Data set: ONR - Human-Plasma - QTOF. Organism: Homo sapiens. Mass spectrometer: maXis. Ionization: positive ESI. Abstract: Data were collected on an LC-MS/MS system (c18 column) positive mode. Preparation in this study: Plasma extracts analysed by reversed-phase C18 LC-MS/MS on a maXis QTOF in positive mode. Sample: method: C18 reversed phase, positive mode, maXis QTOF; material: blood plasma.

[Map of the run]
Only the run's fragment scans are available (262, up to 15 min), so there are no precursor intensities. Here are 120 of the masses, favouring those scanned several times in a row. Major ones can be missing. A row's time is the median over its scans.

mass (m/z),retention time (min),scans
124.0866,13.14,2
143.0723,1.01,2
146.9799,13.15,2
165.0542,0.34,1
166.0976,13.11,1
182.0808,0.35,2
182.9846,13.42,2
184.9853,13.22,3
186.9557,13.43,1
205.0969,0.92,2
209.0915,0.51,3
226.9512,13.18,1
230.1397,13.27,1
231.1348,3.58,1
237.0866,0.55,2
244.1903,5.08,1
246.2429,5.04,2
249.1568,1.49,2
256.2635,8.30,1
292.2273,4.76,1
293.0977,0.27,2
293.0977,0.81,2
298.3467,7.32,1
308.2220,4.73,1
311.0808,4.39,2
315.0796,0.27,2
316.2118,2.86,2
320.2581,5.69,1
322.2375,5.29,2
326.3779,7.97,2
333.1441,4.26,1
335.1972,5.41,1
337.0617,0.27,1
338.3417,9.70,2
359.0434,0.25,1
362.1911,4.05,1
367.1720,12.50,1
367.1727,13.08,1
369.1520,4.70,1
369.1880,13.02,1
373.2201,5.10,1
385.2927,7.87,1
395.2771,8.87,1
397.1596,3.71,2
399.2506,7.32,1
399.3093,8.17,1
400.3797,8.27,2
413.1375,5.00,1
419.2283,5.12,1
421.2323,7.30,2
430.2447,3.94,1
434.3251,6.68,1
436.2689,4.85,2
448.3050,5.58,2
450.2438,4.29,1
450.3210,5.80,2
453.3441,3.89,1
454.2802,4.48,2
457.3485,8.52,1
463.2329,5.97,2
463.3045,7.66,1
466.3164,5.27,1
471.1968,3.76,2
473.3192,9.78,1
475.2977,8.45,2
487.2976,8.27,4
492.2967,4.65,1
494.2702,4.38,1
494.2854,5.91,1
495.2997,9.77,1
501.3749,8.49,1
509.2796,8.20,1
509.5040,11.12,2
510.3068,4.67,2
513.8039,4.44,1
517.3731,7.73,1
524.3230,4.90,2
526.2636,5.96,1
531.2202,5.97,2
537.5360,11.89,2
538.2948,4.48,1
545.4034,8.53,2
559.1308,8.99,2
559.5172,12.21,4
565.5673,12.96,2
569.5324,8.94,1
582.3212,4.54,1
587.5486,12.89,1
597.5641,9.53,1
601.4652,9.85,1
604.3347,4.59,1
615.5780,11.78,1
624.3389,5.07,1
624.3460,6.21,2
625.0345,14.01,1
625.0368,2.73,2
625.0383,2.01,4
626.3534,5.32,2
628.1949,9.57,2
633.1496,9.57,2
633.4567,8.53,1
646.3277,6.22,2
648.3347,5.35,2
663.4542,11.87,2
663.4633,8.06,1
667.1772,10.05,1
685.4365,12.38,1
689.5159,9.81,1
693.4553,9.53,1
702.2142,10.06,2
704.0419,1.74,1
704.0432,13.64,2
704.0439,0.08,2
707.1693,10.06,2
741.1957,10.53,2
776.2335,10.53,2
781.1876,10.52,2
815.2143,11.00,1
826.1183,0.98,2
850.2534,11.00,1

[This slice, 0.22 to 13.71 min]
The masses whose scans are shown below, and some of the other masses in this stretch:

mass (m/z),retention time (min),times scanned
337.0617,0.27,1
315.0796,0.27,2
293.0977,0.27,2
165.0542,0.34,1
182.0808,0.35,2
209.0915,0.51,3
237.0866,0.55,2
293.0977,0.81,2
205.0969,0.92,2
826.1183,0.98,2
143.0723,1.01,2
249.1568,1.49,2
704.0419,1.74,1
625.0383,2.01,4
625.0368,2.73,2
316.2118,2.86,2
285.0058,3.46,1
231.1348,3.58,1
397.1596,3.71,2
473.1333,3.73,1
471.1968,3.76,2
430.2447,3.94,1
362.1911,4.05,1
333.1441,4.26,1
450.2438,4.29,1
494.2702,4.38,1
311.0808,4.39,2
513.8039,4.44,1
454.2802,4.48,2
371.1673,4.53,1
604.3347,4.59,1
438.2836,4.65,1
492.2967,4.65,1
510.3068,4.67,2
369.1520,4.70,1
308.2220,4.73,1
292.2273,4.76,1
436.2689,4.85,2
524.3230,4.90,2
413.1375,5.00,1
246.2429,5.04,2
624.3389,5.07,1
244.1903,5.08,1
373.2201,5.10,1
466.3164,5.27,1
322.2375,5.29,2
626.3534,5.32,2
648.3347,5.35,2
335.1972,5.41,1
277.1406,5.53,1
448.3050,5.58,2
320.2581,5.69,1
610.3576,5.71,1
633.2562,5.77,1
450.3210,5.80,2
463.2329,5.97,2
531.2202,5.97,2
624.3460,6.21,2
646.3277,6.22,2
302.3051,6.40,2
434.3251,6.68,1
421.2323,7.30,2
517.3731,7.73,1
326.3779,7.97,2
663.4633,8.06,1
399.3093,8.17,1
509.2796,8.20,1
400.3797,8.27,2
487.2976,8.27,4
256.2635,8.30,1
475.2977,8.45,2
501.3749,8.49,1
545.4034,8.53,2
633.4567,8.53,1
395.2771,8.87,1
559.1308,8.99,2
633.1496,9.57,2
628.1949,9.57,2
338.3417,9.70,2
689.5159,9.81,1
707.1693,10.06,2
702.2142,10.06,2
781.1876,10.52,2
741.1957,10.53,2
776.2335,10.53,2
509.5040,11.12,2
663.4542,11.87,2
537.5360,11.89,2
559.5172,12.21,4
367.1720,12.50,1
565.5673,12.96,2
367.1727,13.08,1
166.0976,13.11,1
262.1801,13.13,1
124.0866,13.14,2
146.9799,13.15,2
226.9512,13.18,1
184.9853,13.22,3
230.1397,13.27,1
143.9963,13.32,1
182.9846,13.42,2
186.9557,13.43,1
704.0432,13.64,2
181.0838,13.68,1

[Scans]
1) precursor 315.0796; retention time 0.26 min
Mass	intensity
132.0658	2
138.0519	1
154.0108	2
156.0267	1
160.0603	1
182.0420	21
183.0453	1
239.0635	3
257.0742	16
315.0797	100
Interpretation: Level 2: EDTA | C10H16N2O8 | [M+Na]+ | O=C(O)CN(CCN(CC(=O)O)CC(=O)O)CC(=O)O. Compound class: Carboxylic acids and derivatives.
Fragment ions: 138.0519 = C5H9NNaO2+ (loss of C5H7NO6); 154.0108 = C4H5NNaO4+ (loss of C6H11NO4); 156.0267 = C4H7NNaO4+ (loss of C6H9NO4); 182.0420 = C6H9NNaO4+ (loss of C4H7NO4); 239.0635 = C8H12N2NaO5+ (loss of C2H4O3); 257.0742 = C8H14N2NaO6+ (loss of C2H2O2); 315.0797 = precursor

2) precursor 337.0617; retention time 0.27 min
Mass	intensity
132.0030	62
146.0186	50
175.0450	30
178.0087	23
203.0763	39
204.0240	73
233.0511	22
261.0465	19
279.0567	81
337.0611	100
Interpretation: Elutes with scan 1, and together they fit one molecule, C10H16N2O8, as [M+Na]+ there and [M+2Na-H]+ here. From this scan alone: Ranked ion formulas (unconfirmed): C9H13N4O10+, score 0.13.

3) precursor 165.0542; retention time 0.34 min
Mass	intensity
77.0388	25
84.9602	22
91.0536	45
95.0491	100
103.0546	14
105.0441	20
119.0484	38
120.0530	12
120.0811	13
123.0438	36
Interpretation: Mass differences fit C2H2O to 123.0438, CH2O2 to 119.0484, C2H2O3 to 91.0536. Ranked ion formulas (unconfirmed): C9H9O3+, score 0.96. Under C9H9O3+: assigned product ions: 123.0438 C7H7O2+, 119.0484 C8H7O+, 103.0546 C8H7+, 95.0491 C6H7O+, 91.0536 C7H7+, 77.0388 C6H5+.

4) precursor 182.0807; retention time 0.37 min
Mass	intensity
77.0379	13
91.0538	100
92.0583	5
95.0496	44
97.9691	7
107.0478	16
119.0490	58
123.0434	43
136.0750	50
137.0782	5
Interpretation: Level 2: Tyrosine | C9H11NO3 | [M+H]+ | NC(Cc1ccc(O)cc1)C(=O)O Isomers are not excluded. Class: Carboxylic acids and derivatives.
Fragment ions: 77.0379 = C6H5+ phenyl; 91.0538 = C7H7+ benzyl/tropylium; 95.0496 = C6H7O+ (loss of C3H5NO2); 119.0490 = C8H7O+ (loss of CH5NO2); 123.0434 = C7H7O2+ (loss of C2H5NO); 136.0750 = C8H10NO+ tyrosine immonium

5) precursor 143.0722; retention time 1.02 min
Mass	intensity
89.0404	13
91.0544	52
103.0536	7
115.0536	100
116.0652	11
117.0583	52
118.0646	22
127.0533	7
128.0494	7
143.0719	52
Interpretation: Mass differences fit 3 H2O to 89.0404. Small ions: 128.0494 C9H6N+, 127.0533 C10H7+, 115.0536 C9H7+, 103.0536 C8H7+, 91.0544 C7H7+.

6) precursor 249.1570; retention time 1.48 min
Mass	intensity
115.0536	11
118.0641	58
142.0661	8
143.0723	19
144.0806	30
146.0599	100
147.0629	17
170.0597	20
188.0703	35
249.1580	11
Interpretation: The ion is C12H22N2NaO2+. Another ion of the same compound would help confirm this. Much of the strong signal is not assigned to this ion.

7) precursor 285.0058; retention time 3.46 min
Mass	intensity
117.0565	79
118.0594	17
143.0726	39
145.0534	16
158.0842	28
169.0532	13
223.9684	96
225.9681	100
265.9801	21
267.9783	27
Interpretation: Likely metal adduct ion.

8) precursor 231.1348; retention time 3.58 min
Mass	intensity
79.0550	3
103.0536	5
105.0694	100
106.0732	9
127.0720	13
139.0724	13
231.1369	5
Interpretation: [M+H]+ of C11H14N6; best candidate, uncertain: 2-N-[(2-methylphenyl)methyl]-1,3,5-triazine-2,4,6-triamine, Cc1ccccc1CNc1nc(N)nc(N)n1. Likely class: Benzene and substituted derivatives.
Structure candidates for C11H14N6 [M+H]+, most likely first: 2-N-[(2-methylphenyl)methyl]-1,3,5-triazine-2,4,6-triamine, Cc1ccccc1CNc1nc(N)nc(N)n1 50%; 2-N-[(4-methylphenyl)methyl]-1,3,5-triazine-2,4,6-triamine, Cc1ccc(CNc2nc(N)nc(N)n2)cc1 4%; not listed 46%

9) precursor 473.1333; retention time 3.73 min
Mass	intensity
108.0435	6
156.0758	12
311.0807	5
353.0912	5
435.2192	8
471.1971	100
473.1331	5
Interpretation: Likely formula C18H24N4O9S ([M+H]+, ion C18H25N4O9S+). Much of the strong signal is not assigned to this ion.

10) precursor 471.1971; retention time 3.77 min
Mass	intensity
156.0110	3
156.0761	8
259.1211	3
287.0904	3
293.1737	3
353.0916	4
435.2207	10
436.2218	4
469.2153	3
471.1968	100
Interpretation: Mass differences fit HCl to 435.2207. Small ions: 156.0761 C6H10N3O2+.

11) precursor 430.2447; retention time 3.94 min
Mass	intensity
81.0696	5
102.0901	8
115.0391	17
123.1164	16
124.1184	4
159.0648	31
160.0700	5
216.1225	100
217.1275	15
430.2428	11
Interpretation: [M+H]+ of C21H35NO8, probably COC(=O)CCC(=O)OCCN1C(C)(C)CC(OC(=O)CCC(=O)OC)CC1(C)C. Likely class: Carboxylic acids and derivatives.
Fragment ions: 81.0696 = C6H9+; 102.0901 = C5H12NO+; 115.0391 = C5H7O3+; 123.1164 = C9H15+; 159.0648 = C7H11O4+; 216.1225 = C10H18NO4+; 430.2428 = precursor
Structure candidates for C21H35NO8 [M+H]+, most likely first: COC(=O)CCC(=O)OCCN1C(C)(C)CC(OC(=O)CCC(=O)OC)CC1(C)C 78%; not listed 22%

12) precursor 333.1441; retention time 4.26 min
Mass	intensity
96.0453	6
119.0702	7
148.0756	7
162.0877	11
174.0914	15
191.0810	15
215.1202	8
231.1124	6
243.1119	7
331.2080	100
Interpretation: Reads as calcium adduct ion (CaC11H25N4O5+).

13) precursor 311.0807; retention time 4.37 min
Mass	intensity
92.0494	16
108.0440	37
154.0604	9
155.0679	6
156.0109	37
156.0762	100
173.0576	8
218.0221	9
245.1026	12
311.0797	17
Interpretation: [M+H]+ of C12H14N4O4S, probably Sulfadimethoxine, COc1cc(NS(=O)(=O)c2ccc(N)cc2)nc(OC)n1. Likely class: Benzene and substituted derivatives.
Fragment ions: 92.0494 = C6H6N+; 108.0440 = C6H6NO+; 154.0604 = C6H8N3O2+ (loss of C6H7NO2S); 156.0109 = C6H6NO2S+ (loss of C6H9N3O2); 156.0762 = C6H10N3O2+ (loss of C6H5NO2S); 218.0221 = C6H8N3O4S+ (loss of C6H7N); 245.1026 = C12H13N4O2+ (loss of H2O2S); 311.0797 = precursor
Structure candidates for C12H14N4O4S [M+H]+, most likely first: Sulfadimethoxine, COc1cc(NS(=O)(=O)c2ccc(N)cc2)nc(OC)n1 79%; sulphamoprine, COc1cc(OC)nc(NS(=O)(=O)c2ccc(N)cc2)n1 9%; Sulfadoxine, COc1ncnc(NS(=O)(=O)c2ccc(N)cc2)c1OC 5%; not listed 7%

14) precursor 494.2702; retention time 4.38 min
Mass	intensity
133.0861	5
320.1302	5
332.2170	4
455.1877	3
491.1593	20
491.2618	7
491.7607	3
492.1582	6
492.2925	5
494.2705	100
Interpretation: Mass differences fit C6H10O5 to 332.2170. Small ions: 133.0861 C6H13O3+.

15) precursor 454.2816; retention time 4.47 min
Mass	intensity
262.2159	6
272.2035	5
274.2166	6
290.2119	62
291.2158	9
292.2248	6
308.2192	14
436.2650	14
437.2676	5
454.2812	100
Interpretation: Likely formula C24H39NO7 ([M+H]+, ion C24H40NO7+).
Fragment ions: 262.2159 = C17H28NO+ (loss of C7H12O6); 274.2166 = C18H28NO+ (loss of C6H12O6); 290.2119 = C18H28NO2+ (loss of C6H12O5); 454.2812 = precursor

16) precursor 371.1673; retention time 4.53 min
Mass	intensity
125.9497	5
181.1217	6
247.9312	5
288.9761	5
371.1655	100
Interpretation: Ion formula probably C16H28NaO8+. This scan alone may not settle the call.

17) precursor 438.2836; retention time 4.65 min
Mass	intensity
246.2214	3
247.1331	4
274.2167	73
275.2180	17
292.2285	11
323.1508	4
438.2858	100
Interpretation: Ion formula probably C24H40NO6+.
Fragment ions: 246.2214 = C17H28N+ (loss of C7H12O6); 247.1331 = C15H19O3+ (loss of C9H21NO3); 274.2167 = C18H28NO+ (loss of C6H12O5); 438.2858 = precursor

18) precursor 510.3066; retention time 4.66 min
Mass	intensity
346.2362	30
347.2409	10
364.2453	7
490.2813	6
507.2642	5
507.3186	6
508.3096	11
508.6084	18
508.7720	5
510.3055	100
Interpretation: Ion formula probably C27H44NO8+. This scan alone may not settle the call.

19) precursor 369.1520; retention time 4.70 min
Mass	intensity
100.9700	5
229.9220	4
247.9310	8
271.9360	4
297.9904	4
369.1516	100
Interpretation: The ion is C16H26NaO8+. Another ion of the same compound would help confirm this.

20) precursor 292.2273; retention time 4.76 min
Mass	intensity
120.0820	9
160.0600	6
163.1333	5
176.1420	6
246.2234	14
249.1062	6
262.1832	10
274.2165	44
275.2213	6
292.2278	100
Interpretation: The ion is C18H30NO2+. This scan alone may not settle the call.

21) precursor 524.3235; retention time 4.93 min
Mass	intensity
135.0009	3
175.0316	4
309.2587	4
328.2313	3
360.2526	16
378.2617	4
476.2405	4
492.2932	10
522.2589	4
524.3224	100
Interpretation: Likely formula C28H45NO8 ([M+H]+, ion C28H46NO8+). This scan alone may not settle the call.
Fragment ions: 360.2526 = C22H34NO3+ (loss of C6H12O5); 378.2617 = C22H36NO4+ (loss of C6H10O4); 492.2932 = C27H42NO7+ (loss of CH4O); 524.3224 = precursor

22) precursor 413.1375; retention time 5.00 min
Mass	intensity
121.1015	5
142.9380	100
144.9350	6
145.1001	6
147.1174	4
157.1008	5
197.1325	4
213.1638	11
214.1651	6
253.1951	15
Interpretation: Small ions: 157.1008 C12H13+, 145.1001 C11H13+, 121.1015 C9H13+.

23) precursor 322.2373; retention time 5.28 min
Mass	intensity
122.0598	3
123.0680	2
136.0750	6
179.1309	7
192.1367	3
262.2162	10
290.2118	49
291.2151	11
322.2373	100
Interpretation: Tentatively methyl 12-(5-hydroxy-6-methyl-2-pyridinyl)dodecanoate, COC(=O)CCCCCCCCCCCc1ccc(O)c(C)n1 or a related isomer (C19H31NO3, [M+H]+).
Fragment ions: 122.0598 = C7H8NO+; 136.0750 = C8H10NO+ (loss of C11H22O2); 179.1309 = C11H17NO+•; 262.2162 = C17H28NO+ (loss of C2H4O2); 290.2118 = C18H28NO2+ (loss of CH4O); 322.2373 = precursor
Structure candidates for C19H31NO3 [M+H]+, most likely first: methyl 12-(5-hydroxy-6-methyl-2-pyridinyl)dodecanoate, COC(=O)CCCCCCCCCCCc1ccc(O)c(C)n1 27%; not listed 73%

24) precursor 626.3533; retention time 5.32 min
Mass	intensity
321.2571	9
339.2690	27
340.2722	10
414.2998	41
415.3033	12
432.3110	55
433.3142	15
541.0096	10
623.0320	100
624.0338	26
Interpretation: Likely formula C32H51NO11 ([M+H]+, ion C32H52NO11+).

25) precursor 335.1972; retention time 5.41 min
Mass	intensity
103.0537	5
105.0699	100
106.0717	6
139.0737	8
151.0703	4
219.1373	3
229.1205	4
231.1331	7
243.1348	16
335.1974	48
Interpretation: Ion formula probably C19H23N6+. This spectrum alone may not be enough to confirm it.
Fragment ions: 103.0537 = C8H7+; 105.0699 = C8H9+; 243.1348 = C12H15N6+ (loss of C7H8); 335.1974 = precursor

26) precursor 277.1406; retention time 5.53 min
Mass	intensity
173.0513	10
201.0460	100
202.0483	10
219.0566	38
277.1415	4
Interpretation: The ion is C14H22NaO4+. Another ion of the same compound would help confirm this. Much of the strong signal is not assigned to this ion.

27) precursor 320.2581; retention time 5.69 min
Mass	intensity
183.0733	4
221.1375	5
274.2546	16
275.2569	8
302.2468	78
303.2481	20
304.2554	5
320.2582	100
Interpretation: Mass differences fit H2O to 302.2468. Ranked ion formulas (unconfirmed): C20H34NO2+, score 0.82. The first would be C20H33NO2 as [M+H]+.

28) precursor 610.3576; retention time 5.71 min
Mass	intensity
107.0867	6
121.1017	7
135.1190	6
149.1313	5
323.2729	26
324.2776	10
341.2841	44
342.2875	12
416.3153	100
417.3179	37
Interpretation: Tentatively CC(CCC(=O)NCC(=O)O)C1CCC2C3CCC4CC(OC5OC(C(=O)O)C(O)C(O)C5O)CCC4(C)C3CCC12C or a related isomer (C32H51NO10, [M+H]+). Likely class: Steroids and steroid derivatives.
Fragment ions: 121.1017 = C9H13+; 149.1313 = C11H17+; 323.2729 = C24H35+; 341.2841 = C24H37O+; 416.3153 = C26H42NO3+ (loss of C6H10O7)

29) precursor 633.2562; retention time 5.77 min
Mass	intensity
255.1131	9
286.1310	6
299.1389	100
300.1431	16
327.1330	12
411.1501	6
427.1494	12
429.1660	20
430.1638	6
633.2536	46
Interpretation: Ion formula probably C33H37N4O9+.
Fragment ions: 255.1131 = C15H15N2O2+; 299.1389 = C17H19N2O3+; 327.1330 = C18H19N2O4+; 411.1501 = C17H23N4O8+; 427.1494 = C22H23N2O7+; 429.1660 = C22H25N2O7+; 430.1638 = C26H24NO5+; 633.2536 = precursor

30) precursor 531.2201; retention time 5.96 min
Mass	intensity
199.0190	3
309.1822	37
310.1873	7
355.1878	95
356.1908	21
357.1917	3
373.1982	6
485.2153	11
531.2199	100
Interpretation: Likely formula C26H36O10 ([M+Na]+, ion C26H36NaO10+).
Fragment ions: 309.1822 = C19H26NaO2+; 355.1878 = C20H28NaO4+ (loss of C6H8O6); 373.1982 = C20H30NaO5+ (loss of C6H6O5); 485.2153 = C25H34NaO8+ (loss of CH2O2); 531.2199 = precursor

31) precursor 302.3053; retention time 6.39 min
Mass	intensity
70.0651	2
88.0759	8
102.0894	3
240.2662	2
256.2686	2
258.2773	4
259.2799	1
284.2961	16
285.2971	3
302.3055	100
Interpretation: The ion is C18H40NO2+. This scan alone may not settle the call.

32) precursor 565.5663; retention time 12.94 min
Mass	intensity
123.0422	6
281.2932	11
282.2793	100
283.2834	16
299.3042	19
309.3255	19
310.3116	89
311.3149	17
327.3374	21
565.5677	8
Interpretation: Ion formula probably C36H73N2O2+. This spectrum alone may not be enough to confirm it.
Fragment ions: 281.2932 = C18H37N2+; 282.2793 = C18H36NO+; 299.3042 = C18H39N2O+; 309.3255 = C20H41N2+; 327.3374 = C20H43N2O+; 565.5677 = precursor
Structure candidates for C36H72N2O2 [M+H]+, most likely first: N-[2-(hexadecanoylamino)ethyl]octadecanamide, CCCCCCCCCCCCCCCCCC(=O)NCCNC(=O)CCCCCCCCCCCCCCC 11%; CCCCCCCCCCCCCCCC(=O)NCCN(CC)C(=O)CCCCCCCCCCCCCCC (in silico) 5%; not listed 84%

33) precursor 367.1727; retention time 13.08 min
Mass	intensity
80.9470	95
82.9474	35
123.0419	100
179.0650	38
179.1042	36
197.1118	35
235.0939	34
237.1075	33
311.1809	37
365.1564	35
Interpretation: Ion formula probably C17H28NaO7+. This spectrum alone may not be enough to confirm it.

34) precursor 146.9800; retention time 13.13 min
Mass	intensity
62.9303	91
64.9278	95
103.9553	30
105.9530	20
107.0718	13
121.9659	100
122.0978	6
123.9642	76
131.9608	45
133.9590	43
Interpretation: Likely inorganic or metal-containing ion.

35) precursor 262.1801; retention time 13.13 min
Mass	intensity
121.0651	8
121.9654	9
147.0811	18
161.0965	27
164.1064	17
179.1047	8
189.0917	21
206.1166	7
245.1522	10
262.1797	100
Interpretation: The ion is C16H24NO2+. This scan alone may not settle the call.

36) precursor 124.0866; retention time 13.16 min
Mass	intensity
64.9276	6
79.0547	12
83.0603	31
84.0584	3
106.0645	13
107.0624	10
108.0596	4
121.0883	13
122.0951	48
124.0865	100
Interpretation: The ion is C6H10N3+.

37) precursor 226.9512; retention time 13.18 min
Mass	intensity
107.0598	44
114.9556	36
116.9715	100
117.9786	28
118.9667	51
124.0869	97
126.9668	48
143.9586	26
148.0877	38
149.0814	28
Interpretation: Likely salt cluster ion.

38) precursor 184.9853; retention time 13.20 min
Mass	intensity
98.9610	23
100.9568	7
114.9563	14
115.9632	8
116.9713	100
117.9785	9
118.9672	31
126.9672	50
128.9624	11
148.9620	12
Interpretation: Likely inorganic or metal-containing ion.

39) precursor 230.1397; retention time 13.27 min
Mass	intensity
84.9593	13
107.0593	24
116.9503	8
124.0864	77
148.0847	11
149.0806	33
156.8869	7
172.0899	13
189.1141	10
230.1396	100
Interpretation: Ion formula probably C12H16N5+. This scan alone may not settle the call.
Fragment ions: 107.0593 = C6H7N2+ (loss of C6H9N3); 124.0864 = C6H10N3+ (loss of C6H6N2); 230.1396 = precursor

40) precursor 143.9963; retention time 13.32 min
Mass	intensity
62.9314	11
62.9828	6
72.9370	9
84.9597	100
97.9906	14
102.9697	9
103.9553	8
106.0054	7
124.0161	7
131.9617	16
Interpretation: Likely inorganic or metal-containing ion.

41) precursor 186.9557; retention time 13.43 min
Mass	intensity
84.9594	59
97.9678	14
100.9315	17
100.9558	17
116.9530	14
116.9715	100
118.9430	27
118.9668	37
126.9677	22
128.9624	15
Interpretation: Likely inorganic or metal-containing ion.

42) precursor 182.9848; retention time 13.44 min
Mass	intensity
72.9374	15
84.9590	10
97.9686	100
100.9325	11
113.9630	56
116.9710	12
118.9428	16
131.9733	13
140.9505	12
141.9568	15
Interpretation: Likely inorganic or metal-containing ion.

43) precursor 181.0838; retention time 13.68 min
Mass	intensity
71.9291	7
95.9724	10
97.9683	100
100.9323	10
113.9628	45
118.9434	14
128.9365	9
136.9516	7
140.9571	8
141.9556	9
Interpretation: Likely inorganic or metal-containing ion.

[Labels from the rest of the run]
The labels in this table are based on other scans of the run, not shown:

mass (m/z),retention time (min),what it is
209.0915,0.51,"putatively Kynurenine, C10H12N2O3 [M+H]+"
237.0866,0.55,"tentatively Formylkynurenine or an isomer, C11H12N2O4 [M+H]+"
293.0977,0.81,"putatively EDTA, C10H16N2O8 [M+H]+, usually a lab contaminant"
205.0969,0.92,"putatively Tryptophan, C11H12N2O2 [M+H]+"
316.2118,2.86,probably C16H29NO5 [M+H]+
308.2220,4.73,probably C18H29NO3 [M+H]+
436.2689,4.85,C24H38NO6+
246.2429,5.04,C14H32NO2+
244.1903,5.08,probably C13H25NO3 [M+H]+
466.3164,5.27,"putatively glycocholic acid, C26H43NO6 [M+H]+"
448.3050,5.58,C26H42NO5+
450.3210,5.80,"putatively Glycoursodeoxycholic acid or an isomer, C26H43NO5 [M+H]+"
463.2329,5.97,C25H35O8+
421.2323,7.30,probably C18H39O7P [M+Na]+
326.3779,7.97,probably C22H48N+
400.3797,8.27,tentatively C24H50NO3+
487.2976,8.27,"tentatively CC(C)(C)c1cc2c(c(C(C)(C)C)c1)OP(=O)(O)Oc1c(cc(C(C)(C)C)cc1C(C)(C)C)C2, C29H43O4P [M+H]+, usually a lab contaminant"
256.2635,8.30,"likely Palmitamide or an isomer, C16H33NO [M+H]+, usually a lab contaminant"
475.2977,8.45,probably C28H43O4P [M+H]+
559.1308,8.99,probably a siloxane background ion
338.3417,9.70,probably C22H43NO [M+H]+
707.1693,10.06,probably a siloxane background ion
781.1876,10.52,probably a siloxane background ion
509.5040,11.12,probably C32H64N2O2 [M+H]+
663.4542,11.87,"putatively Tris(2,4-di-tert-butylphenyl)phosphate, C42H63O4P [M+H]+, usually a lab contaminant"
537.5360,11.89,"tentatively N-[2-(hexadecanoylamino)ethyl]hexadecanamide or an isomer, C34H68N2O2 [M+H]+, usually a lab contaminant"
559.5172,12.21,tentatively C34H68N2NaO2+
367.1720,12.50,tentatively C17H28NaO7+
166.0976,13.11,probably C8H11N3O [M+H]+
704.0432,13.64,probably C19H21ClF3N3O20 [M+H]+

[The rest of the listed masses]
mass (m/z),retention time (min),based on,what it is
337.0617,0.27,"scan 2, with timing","probably [M+2Na-H]+ of the molecule that gives 315.0796 (putatively EDTA), usually a lab contaminant"
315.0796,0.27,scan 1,"putatively EDTA, C10H16N2O8 [M+Na]+, usually a lab contaminant"
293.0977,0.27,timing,"probably [M+H]+ of the molecule that gives 315.0796 (putatively EDTA), usually a lab contaminant"
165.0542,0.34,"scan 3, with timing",probably [M+H-NH3]+ of the molecule that gives 182.0808 (putatively Tyrosine)
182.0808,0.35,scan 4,"putatively Tyrosine, C9H11NO3 [M+H]+"
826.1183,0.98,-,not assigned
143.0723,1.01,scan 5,not assigned
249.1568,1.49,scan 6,probably C12H22N2NaO2+ (the spectrum may be mixed)
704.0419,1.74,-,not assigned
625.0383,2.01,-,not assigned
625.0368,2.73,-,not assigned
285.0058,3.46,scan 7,probably a metal adduct ion
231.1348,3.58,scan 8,"tentatively 2-N-[(2-methylphenyl)methyl]-1,3,5-triazine-2,4,6-triamine, C11H14N6 [M+H]+"
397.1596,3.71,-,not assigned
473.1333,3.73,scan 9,probably C18H24N4O9S [M+H]+ (the spectrum may be mixed)
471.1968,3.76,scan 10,not assigned
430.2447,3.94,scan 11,"likely COC(=O)CCC(=O)OCCN1C(C)(C)CC(OC(=O)CCC(=O)OC)CC1(C)C, C21H35NO8 [M+H]+, usually a lab contaminant"
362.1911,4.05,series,"probably an ethoxylated polymer, one of a series 44.026 Da apart in neutral mass"
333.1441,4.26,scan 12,probably a calcium adduct ion
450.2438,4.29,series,"probably an ethoxylated polymer, one of a series 44.026 Da apart in neutral mass"
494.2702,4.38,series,"probably an ethoxylated polymer, one of a series 44.026 Da apart in neutral mass"
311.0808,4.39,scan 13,"likely Sulfadimethoxine, C12H14N4O4S [M+H]+, often an added standard"
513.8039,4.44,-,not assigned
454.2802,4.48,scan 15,probably C24H39NO7 [M+H]+
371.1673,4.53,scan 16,tentatively C16H28NaO8+
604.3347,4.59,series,"probably an ethoxylated polymer, one of a series 44.026 Da apart in neutral mass"
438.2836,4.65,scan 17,tentatively C24H40NO6+
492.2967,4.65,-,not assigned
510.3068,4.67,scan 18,tentatively C27H44NO8+
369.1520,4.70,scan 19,probably C16H26NaO8+
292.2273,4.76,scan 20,probably C18H30NO2+
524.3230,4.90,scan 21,probably C28H45NO8 [M+H]+
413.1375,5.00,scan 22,not assigned
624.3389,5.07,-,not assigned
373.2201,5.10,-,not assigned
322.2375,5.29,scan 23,"tentatively methyl 12-(5-hydroxy-6-methyl-2-pyridinyl)dodecanoate or an isomer, C19H31NO3 [M+H]+"
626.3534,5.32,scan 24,probably C32H51NO11 [M+H]+
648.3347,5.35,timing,probably [M+Na]+ of the molecule that gives 626.3534 (C32H51NO11)
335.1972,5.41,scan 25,tentatively C19H23N6+
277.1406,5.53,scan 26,probably C14H22NaO4+ (the spectrum may be mixed)
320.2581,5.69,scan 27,not assigned
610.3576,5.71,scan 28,"tentatively CC(CCC(=O)NCC(=O)O)C1CCC2C3CCC4CC(OC5OC(C(=O)O)C(O)C(O)C5O)CCC4(C)C3CCC12C or an isomer, C32H51NO10 [M+H]+"
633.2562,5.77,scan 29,tentatively C33H37N4O9+
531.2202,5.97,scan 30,probably C26H36O10 [M+Na]+
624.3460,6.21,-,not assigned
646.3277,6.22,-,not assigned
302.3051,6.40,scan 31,probably C18H40NO2+
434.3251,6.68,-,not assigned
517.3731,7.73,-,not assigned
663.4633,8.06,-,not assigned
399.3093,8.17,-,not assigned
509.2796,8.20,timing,"probably [M+Na]+ of the molecule that gives 487.2976 (C29H43O4P), usually a lab contaminant"
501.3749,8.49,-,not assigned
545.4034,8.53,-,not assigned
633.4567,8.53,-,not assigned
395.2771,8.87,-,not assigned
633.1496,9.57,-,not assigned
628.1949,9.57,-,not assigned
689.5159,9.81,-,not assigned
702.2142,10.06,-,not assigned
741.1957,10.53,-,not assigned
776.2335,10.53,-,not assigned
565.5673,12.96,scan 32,tentatively C36H73N2O2+
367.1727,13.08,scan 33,tentatively C17H28NaO7+
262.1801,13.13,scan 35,probably C16H24NO2+
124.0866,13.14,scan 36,probably C6H10N3+
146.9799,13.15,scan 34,probably an inorganic or metal-containing ion
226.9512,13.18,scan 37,probably a salt cluster ion
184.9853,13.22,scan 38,probably an inorganic or metal-containing ion
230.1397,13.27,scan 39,tentatively C12H16N5+
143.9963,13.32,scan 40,probably an inorganic or metal-containing ion
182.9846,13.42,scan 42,probably an inorganic or metal-containing ion
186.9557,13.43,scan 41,probably an inorganic or metal-containing ion
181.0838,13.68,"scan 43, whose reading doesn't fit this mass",not assigned

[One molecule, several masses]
- At 0.27 min, 3 masses probably come from one molecule, putatively EDTA (C10H16N2O8), usually a lab contaminant: 315.0796 [M+Na]+, 293.0977 [M+H]+ and 337.0617 [M+2Na-H]+.
- At 0.35 min, 2 masses probably come from one molecule, putatively Tyrosine (C9H11NO3): 182.0808 [M+H]+ and 165.0542 [M+H-NH3]+.
- At 5.32 min, 2 masses probably come from one molecule, C32H51NO11: 626.3534 [M+H]+ and 648.3347 [M+Na]+.
- At 8.27 min, 2 masses probably come from one molecule, tentatively CC(C)(C)c1cc2c(c(C(C)(C)C)c1)OP(=O)(O)Oc1c(cc(C(C)(C)C)cc1C(C)(C)C)C2 (C29H43O4P), usually a lab contaminant: 487.2976 [M+H]+ and 509.2796 [M+Na]+.